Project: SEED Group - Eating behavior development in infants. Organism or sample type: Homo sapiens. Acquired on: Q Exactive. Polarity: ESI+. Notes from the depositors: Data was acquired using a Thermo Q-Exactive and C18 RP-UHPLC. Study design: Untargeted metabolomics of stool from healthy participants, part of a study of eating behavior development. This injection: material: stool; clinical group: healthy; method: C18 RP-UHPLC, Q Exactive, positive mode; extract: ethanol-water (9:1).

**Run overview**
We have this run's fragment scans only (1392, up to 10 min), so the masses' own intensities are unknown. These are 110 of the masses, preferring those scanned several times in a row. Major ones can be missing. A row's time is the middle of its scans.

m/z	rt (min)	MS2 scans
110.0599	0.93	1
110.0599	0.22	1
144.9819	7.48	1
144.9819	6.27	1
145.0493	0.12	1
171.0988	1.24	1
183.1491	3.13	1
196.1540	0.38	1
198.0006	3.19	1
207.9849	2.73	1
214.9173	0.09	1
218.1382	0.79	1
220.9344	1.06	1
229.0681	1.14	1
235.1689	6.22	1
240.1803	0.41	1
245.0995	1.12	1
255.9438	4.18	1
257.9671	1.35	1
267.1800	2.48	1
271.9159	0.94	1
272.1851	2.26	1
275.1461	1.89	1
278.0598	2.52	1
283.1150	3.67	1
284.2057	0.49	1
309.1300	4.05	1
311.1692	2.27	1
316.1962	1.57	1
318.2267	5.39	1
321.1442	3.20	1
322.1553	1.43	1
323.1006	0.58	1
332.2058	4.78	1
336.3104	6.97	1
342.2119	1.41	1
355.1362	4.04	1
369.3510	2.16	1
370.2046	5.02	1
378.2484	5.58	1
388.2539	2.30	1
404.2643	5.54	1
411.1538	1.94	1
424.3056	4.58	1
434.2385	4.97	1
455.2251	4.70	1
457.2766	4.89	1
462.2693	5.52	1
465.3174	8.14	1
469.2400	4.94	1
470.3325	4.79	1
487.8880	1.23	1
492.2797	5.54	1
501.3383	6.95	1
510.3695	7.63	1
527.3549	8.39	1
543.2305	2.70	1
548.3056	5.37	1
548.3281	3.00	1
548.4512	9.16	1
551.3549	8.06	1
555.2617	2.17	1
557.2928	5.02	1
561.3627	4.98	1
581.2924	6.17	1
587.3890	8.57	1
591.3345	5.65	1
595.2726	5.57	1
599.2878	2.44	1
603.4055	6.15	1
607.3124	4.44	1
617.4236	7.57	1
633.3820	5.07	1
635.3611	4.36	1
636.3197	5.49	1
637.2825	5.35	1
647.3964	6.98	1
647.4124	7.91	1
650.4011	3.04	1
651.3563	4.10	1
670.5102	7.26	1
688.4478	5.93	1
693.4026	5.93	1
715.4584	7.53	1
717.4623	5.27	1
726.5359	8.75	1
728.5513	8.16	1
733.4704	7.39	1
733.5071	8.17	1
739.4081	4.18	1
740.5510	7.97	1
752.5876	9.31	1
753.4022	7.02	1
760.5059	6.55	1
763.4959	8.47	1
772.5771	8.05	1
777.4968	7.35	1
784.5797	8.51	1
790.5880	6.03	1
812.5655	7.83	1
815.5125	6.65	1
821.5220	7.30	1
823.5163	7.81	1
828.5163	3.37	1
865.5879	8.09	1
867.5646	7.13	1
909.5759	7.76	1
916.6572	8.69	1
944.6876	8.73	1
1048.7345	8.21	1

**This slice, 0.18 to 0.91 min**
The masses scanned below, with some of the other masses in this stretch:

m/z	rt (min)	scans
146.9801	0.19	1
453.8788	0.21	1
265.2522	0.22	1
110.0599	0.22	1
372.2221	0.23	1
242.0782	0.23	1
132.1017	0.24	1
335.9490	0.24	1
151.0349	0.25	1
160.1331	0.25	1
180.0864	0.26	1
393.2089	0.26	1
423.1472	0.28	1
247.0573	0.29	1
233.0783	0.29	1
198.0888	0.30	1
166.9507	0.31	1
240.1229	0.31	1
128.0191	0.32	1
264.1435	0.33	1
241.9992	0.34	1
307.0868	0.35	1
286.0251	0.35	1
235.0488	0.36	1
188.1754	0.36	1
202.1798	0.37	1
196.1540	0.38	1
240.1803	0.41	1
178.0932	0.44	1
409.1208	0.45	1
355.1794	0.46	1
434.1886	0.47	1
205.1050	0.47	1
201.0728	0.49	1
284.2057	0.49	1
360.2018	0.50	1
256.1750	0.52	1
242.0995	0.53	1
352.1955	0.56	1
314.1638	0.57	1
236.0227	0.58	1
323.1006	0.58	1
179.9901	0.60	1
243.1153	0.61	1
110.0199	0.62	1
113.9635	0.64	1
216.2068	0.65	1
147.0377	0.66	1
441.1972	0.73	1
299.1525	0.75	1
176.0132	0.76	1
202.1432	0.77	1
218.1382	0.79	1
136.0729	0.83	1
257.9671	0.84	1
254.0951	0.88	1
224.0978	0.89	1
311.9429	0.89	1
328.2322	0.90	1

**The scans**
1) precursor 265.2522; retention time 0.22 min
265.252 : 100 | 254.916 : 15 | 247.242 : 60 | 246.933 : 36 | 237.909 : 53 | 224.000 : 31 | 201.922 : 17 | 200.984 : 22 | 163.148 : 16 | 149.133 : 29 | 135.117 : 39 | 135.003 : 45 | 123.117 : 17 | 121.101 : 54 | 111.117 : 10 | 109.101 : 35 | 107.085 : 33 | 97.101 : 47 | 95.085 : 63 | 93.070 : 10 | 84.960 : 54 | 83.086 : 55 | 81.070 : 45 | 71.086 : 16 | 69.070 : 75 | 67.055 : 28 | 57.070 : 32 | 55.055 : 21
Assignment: Composition C18H33O+; not identified further. Estimated probability 1.00.

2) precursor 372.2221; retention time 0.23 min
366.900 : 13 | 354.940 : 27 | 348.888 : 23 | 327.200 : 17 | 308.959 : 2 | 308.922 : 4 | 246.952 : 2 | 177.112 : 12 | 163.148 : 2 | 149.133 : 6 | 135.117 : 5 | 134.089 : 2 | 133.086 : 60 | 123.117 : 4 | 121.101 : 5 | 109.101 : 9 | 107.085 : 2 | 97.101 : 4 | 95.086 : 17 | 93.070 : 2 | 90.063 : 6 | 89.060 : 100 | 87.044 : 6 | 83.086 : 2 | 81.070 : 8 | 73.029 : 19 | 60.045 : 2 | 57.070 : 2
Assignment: Precursor loses CH3NO to 327.200. C15H34NO9+; most likely C15H30O9 as [M+NH4]+. No structure assigned. This scan alone may not settle the call. Estimated probability 0.92.
Structure candidates for C15H30O9 [M+NH4]+, most likely first:
O=COCCOCCOCCOCCOCCOCCOCCO (in silico) (0.20)
O=C(O)CCOCCOCCOCCOCCOCCOCCO (0.05)
something else (0.75)

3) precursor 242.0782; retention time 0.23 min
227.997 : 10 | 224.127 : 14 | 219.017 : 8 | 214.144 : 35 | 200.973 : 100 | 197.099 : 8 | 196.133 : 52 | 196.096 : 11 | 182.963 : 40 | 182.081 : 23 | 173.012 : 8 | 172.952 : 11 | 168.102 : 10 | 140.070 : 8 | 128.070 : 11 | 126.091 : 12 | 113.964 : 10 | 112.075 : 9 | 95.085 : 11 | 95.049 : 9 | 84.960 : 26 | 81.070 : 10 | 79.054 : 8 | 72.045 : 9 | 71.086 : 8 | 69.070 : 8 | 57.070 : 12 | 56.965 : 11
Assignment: Small ions: 95.085 C7H11+, 95.049 C6H7O+, 81.070 C6H9+, 72.045 C3H6NO+, 57.070 C4H9+.

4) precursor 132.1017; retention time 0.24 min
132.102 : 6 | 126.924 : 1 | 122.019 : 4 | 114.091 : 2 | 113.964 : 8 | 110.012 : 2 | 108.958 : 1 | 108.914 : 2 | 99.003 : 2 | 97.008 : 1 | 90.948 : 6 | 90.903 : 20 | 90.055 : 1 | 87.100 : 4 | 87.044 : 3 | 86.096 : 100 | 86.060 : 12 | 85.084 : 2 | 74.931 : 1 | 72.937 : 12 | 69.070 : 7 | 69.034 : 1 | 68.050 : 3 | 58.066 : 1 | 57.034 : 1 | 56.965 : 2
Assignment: Precursor loses CH2O2 to 86.096, C2H6O to 86.060. Fragment formulas: 86.096 C5H12N+, 86.060 C4H8NO+. [M+H]+ of C6H13NO2; a weak lead is Leucine, CC(C)CC(N)C(=O)O or something close to it. Estimated probability 0.54. Likely class: Carboxylic acids and derivatives.

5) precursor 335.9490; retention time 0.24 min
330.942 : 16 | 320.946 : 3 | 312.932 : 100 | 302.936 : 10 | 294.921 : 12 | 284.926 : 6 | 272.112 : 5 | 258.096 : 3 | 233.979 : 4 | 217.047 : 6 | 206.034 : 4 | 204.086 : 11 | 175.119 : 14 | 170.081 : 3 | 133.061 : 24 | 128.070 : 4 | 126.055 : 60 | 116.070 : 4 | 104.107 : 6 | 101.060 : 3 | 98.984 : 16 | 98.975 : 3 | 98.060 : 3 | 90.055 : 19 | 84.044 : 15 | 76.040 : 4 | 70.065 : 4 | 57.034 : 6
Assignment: Likely inorganic or metal-containing ion. This scan alone may not settle the call. Estimated probability 0.78.

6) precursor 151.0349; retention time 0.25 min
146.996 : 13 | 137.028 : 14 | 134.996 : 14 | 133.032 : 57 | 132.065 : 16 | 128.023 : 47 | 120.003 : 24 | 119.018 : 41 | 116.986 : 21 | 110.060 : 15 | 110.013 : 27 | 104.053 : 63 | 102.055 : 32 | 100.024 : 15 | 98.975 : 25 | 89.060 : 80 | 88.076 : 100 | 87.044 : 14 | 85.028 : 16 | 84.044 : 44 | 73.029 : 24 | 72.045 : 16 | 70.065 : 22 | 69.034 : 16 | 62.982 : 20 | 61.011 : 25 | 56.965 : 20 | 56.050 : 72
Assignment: Reads as magnesium adduct ion (MgC5H7N2O2+). This scan alone may not settle the call. Estimated probability 0.76.

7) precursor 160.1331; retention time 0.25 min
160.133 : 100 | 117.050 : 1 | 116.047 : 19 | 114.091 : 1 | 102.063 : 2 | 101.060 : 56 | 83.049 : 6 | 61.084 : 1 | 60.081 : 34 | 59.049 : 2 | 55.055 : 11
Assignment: Fragments: 101.060 C5H9O2+, 83.049 C5H7O+, 60.081 C3H10N+, 55.055 C4H7+. Composition C8H18NO2+; not identified further. Estimated probability 1.00.

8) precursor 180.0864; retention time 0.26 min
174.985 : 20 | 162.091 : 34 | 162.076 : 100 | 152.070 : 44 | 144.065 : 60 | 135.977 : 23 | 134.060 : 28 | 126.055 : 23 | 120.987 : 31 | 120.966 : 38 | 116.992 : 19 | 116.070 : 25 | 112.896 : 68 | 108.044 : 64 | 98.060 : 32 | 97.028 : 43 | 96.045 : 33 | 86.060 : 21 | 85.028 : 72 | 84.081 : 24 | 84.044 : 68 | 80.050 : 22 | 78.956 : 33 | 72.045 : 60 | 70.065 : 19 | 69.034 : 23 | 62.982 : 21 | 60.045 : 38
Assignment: Peaks explained: 162.076 C6H12NO4+, 85.028 C4H5O2+, 84.044 C4H6NO+. Composition C6H14NO5+; not identified further. Estimated probability 1.00.
Structure candidates for C6H13NO5 [M+H]+, most likely first:
Glucosamine, NC1C(O)OC(CO)C(O)C1O (0.25)
2-amino-3,4,5,6-tetrahydroxyhexanal, NC(C=O)C(O)C(O)C(O)CO (0.09)
Nojirimycin, OCC1NC(O)C(O)C(O)C1O (0.07)
3-amino-3-deoxy-glucopyranose, NC1C(O)C(O)OC(CO)C1O (0.06)
something else (0.53)

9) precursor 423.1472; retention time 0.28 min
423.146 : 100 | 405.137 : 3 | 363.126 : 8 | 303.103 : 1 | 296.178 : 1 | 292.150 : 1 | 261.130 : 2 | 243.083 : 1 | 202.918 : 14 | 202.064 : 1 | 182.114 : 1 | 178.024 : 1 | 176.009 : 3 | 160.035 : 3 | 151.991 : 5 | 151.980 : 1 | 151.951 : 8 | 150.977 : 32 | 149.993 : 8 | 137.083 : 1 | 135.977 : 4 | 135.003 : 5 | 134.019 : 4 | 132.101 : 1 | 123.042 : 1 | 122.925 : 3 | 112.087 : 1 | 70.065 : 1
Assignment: Precursor loses C2H4O2 to 363.126. Ion formula probably C15H28NaO12+. This ion alone may not settle the call.

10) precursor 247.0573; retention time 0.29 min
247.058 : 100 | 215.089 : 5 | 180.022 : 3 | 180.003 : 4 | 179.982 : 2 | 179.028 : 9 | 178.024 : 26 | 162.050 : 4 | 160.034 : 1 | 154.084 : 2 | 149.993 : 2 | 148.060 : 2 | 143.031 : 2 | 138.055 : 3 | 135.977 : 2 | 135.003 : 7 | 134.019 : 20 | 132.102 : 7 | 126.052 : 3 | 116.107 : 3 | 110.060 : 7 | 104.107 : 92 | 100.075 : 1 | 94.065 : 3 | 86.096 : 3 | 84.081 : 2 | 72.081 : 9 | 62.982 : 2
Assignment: Small ions: 110.060 C6H8NO+, 72.081 C4H10N+.

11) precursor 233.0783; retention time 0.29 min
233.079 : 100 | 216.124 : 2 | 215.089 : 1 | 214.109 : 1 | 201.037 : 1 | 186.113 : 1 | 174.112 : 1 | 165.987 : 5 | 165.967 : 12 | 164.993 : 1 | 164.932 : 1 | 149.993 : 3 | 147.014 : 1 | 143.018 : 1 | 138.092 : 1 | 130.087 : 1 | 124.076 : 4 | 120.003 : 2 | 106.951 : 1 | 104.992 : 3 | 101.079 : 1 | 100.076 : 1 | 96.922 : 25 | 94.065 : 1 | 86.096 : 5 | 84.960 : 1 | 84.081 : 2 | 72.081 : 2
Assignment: Small ions: 124.076 C7H10NO+, 86.096 C5H12N+, 84.081 C5H10N+, 72.081 C4H10N+. Often a marker: 86.096 (leucine or isoleucine immonium); isomers are possible.

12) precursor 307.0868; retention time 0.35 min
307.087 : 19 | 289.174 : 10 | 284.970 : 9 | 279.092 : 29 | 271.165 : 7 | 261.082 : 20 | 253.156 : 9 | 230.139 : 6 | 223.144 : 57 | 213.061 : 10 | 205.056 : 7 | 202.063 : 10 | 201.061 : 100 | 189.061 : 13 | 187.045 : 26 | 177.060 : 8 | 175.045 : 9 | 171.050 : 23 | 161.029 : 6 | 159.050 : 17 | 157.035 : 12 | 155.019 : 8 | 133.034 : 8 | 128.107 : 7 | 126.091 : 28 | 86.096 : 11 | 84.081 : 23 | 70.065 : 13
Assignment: Precursor loses CO to 279.092, CH2O2 to 261.082. Small ions: 86.096 C5H12N+, 84.081 C5H10N+, 70.065 C4H8N+. Often a marker: 84.081 (lysine or pipecolate immonium); isomers are possible.

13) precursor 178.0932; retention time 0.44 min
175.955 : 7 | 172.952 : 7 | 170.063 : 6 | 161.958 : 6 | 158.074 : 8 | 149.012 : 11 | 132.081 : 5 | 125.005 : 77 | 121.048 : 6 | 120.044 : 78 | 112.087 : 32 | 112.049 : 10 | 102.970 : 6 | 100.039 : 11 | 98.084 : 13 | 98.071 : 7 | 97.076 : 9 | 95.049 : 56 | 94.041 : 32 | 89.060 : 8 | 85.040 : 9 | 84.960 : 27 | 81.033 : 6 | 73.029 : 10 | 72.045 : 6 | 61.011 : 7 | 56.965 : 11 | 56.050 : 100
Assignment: Small ions: 112.087 C5H10N3+, 97.076 C5H9N2+, 95.049 C6H7O+, 85.040 C3H5N2O+, 81.033 C5H5O+.

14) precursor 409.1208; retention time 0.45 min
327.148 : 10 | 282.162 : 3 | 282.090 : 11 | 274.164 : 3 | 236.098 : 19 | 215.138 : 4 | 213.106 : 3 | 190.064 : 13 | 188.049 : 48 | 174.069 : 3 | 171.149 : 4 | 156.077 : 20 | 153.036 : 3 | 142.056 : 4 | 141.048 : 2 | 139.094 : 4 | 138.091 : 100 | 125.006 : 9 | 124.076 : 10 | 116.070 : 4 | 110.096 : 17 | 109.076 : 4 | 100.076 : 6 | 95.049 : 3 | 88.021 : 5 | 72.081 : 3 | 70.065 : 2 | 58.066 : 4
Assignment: Small ions: 124.076 C7H10NO+, 110.096 C7H12N+. Tentative formulas, best first: C22H21N2O4S+, score 0.54. The first would be C22H20N2O4S as [M+H]+.

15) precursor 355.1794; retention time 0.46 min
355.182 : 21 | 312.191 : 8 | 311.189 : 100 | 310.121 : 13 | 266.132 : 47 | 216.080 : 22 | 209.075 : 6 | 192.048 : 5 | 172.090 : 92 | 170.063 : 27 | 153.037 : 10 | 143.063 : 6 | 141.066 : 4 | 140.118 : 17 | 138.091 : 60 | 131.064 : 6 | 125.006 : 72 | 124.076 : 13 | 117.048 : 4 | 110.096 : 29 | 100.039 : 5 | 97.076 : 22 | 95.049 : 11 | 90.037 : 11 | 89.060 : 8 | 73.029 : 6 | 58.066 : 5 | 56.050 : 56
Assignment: Precursor loses CO2 to 311.189, C2H7N to 310.121. C16H27N4O3S+; most likely C16H26N4O3S as [M+H]+. No structure assigned. Estimated probability 0.82.
Structure candidates for C16H26N4O3S [M+H]+, most likely first:
CN(C)Cc1ccc(CSCCNC(=C[N+](=O)[O-])NCC2CC2)o1 (0.30)
something else (0.70)

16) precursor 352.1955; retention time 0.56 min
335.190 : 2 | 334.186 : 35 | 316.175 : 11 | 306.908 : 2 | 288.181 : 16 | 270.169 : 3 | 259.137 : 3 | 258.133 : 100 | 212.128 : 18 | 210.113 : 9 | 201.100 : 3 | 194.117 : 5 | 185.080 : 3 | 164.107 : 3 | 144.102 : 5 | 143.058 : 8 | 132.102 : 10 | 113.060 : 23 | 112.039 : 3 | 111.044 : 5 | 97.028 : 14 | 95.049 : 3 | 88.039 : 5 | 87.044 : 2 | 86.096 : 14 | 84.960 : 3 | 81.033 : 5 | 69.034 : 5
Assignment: Composition C15H30NO8+; not identified further. Estimated probability 0.93. Likely class: Carboxylic acids and derivatives.

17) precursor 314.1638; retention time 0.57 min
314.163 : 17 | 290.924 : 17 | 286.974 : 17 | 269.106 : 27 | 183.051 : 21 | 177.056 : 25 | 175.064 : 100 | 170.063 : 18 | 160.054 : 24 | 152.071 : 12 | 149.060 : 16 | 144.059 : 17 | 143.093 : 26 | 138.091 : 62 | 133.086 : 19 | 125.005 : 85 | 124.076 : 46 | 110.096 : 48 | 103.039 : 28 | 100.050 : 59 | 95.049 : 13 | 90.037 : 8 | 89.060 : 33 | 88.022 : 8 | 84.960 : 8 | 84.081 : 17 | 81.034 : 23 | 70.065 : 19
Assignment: Precursor loses C2H7N to 269.106. Small ions: 138.091 C8H12NO+, 110.096 C7H12N+, 103.039 C4H7O3+, 100.050 C3H6N3O+, 89.060 C4H9O2+. Often a marker: 89.060 (polyethylene glycol unit); isomers are possible.

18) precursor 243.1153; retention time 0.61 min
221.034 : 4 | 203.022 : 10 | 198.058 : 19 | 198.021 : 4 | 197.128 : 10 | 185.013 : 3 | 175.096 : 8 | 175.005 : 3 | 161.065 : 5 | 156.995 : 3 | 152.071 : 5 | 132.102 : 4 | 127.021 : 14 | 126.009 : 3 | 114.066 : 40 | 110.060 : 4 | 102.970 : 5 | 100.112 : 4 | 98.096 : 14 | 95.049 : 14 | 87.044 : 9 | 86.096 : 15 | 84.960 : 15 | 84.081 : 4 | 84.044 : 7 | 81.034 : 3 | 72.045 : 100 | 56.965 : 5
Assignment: Precursor loses C2H7N to 198.058. Fragments: 198.058 C9H12NO2S+, 86.096 C5H12N+, 72.045 C3H6NO+. Ion formula probably C11H19N2O2S+. Estimated probability 0.51.

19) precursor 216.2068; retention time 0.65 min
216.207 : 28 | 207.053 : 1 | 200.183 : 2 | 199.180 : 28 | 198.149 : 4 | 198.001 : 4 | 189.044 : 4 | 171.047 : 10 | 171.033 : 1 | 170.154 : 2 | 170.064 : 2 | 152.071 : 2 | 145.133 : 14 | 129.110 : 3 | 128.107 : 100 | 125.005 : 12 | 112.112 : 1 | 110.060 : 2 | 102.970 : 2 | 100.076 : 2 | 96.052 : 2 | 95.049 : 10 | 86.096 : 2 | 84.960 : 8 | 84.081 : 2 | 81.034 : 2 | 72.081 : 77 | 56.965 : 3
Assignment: Fragment formulas: 199.180 C11H23N2O+, 128.107 C7H14NO+, 72.081 C4H10N+. C11H26N3O+; most likely C11H25N3O as [M+H]+. No structure assigned. Estimated probability 0.96. Likely class: Carboximidic acids and derivatives.
Structure candidates for C11H25N3O [M+H]+, most likely first:
CCCC(=O)NCCCNCCCCN (in silico) (0.11)
N-[3-(4-aminobutylamino)propyl]-2-methylpropanamide, CC(C)C(=O)NCCCNCCCCN (in silico) (0.04)
something else (0.85)

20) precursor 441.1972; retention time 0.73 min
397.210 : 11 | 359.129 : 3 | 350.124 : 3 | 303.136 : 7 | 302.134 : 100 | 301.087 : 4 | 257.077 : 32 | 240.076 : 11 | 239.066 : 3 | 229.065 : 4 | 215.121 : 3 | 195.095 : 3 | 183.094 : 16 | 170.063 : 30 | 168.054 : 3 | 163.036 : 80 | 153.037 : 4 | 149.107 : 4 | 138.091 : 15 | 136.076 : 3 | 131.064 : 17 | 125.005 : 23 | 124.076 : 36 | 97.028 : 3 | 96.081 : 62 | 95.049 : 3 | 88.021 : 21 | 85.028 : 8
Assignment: Small ions: 138.091 C8H12NO+, 124.076 C7H10NO+, 96.081 C6H10N+, 85.028 C4H5O2+.

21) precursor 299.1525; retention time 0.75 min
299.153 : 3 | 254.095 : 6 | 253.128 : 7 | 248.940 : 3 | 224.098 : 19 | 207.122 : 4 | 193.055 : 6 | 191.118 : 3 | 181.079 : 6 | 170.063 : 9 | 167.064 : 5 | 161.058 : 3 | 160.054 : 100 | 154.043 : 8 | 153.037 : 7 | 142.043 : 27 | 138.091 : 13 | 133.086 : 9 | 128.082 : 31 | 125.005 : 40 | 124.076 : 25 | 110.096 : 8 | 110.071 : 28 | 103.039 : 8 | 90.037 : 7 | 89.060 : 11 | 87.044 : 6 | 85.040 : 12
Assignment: C13H23N4O2S+; most likely C13H22N4O2S as [M+H]+. No structure assigned. Estimated probability 0.90. Likely class: Organonitrogen compounds.

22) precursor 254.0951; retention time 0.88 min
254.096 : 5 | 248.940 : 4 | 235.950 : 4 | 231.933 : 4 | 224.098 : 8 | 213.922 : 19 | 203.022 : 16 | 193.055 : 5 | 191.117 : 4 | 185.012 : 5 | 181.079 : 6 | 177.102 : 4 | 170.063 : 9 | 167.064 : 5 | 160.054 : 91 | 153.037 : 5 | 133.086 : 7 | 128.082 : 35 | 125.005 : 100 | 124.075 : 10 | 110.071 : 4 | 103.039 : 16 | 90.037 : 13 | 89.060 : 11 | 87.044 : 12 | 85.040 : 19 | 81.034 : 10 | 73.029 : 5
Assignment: Ion formula probably C11H16N3O2S+. Estimated probability 0.78.

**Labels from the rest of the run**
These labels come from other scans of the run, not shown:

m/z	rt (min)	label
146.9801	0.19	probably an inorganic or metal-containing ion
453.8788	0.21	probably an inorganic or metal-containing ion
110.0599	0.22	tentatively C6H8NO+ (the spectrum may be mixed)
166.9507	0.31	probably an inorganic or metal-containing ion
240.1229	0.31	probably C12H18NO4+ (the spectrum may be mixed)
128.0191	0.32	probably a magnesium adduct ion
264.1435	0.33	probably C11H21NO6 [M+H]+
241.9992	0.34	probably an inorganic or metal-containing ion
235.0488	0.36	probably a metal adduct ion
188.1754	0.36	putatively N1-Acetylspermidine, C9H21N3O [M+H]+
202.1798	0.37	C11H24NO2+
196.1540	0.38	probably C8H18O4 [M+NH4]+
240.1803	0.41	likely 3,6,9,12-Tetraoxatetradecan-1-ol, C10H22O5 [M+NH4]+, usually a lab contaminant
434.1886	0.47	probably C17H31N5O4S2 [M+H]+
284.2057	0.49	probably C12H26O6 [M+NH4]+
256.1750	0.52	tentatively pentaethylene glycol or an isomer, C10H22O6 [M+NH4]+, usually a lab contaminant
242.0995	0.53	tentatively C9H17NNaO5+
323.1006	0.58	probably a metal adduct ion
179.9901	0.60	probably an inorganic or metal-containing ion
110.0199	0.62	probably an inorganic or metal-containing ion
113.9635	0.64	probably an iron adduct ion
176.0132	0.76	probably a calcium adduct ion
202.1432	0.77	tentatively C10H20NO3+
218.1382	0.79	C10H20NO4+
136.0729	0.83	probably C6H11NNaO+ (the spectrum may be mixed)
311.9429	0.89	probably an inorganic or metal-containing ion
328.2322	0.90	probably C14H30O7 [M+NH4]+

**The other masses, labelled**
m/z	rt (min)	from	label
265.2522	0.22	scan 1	C18H33O+
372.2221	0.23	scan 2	probably C15H30O9 [M+NH4]+
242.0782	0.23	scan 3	unassigned
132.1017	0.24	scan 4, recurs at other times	tentatively Leucine or an isomer, C6H13NO2 [M+H]+ (perhaps background, or a peak's tail)
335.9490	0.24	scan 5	probably an inorganic or metal-containing ion
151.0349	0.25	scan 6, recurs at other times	probably a magnesium adduct ion (perhaps background, or a peak's tail)
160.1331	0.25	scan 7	C8H18NO2+
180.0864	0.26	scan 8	C6H14NO5+
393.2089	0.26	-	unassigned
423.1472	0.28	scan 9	tentatively C15H28NaO12+
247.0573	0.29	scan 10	unassigned
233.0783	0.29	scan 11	unassigned
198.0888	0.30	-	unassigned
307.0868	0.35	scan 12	unassigned
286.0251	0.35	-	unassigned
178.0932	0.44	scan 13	unassigned
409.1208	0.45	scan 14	unassigned
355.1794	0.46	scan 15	probably C16H26N4O3S [M+H]+
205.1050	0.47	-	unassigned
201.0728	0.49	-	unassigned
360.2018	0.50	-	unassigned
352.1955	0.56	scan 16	C15H30NO8+
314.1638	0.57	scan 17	unassigned
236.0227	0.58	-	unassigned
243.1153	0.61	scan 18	tentatively C11H19N2O2S+
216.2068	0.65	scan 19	probably C11H25N3O [M+H]+
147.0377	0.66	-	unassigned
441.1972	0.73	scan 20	unassigned
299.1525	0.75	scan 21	probably C13H22N4O2S [M+H]+
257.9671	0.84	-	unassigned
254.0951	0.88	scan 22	tentatively C11H16N3O2S+
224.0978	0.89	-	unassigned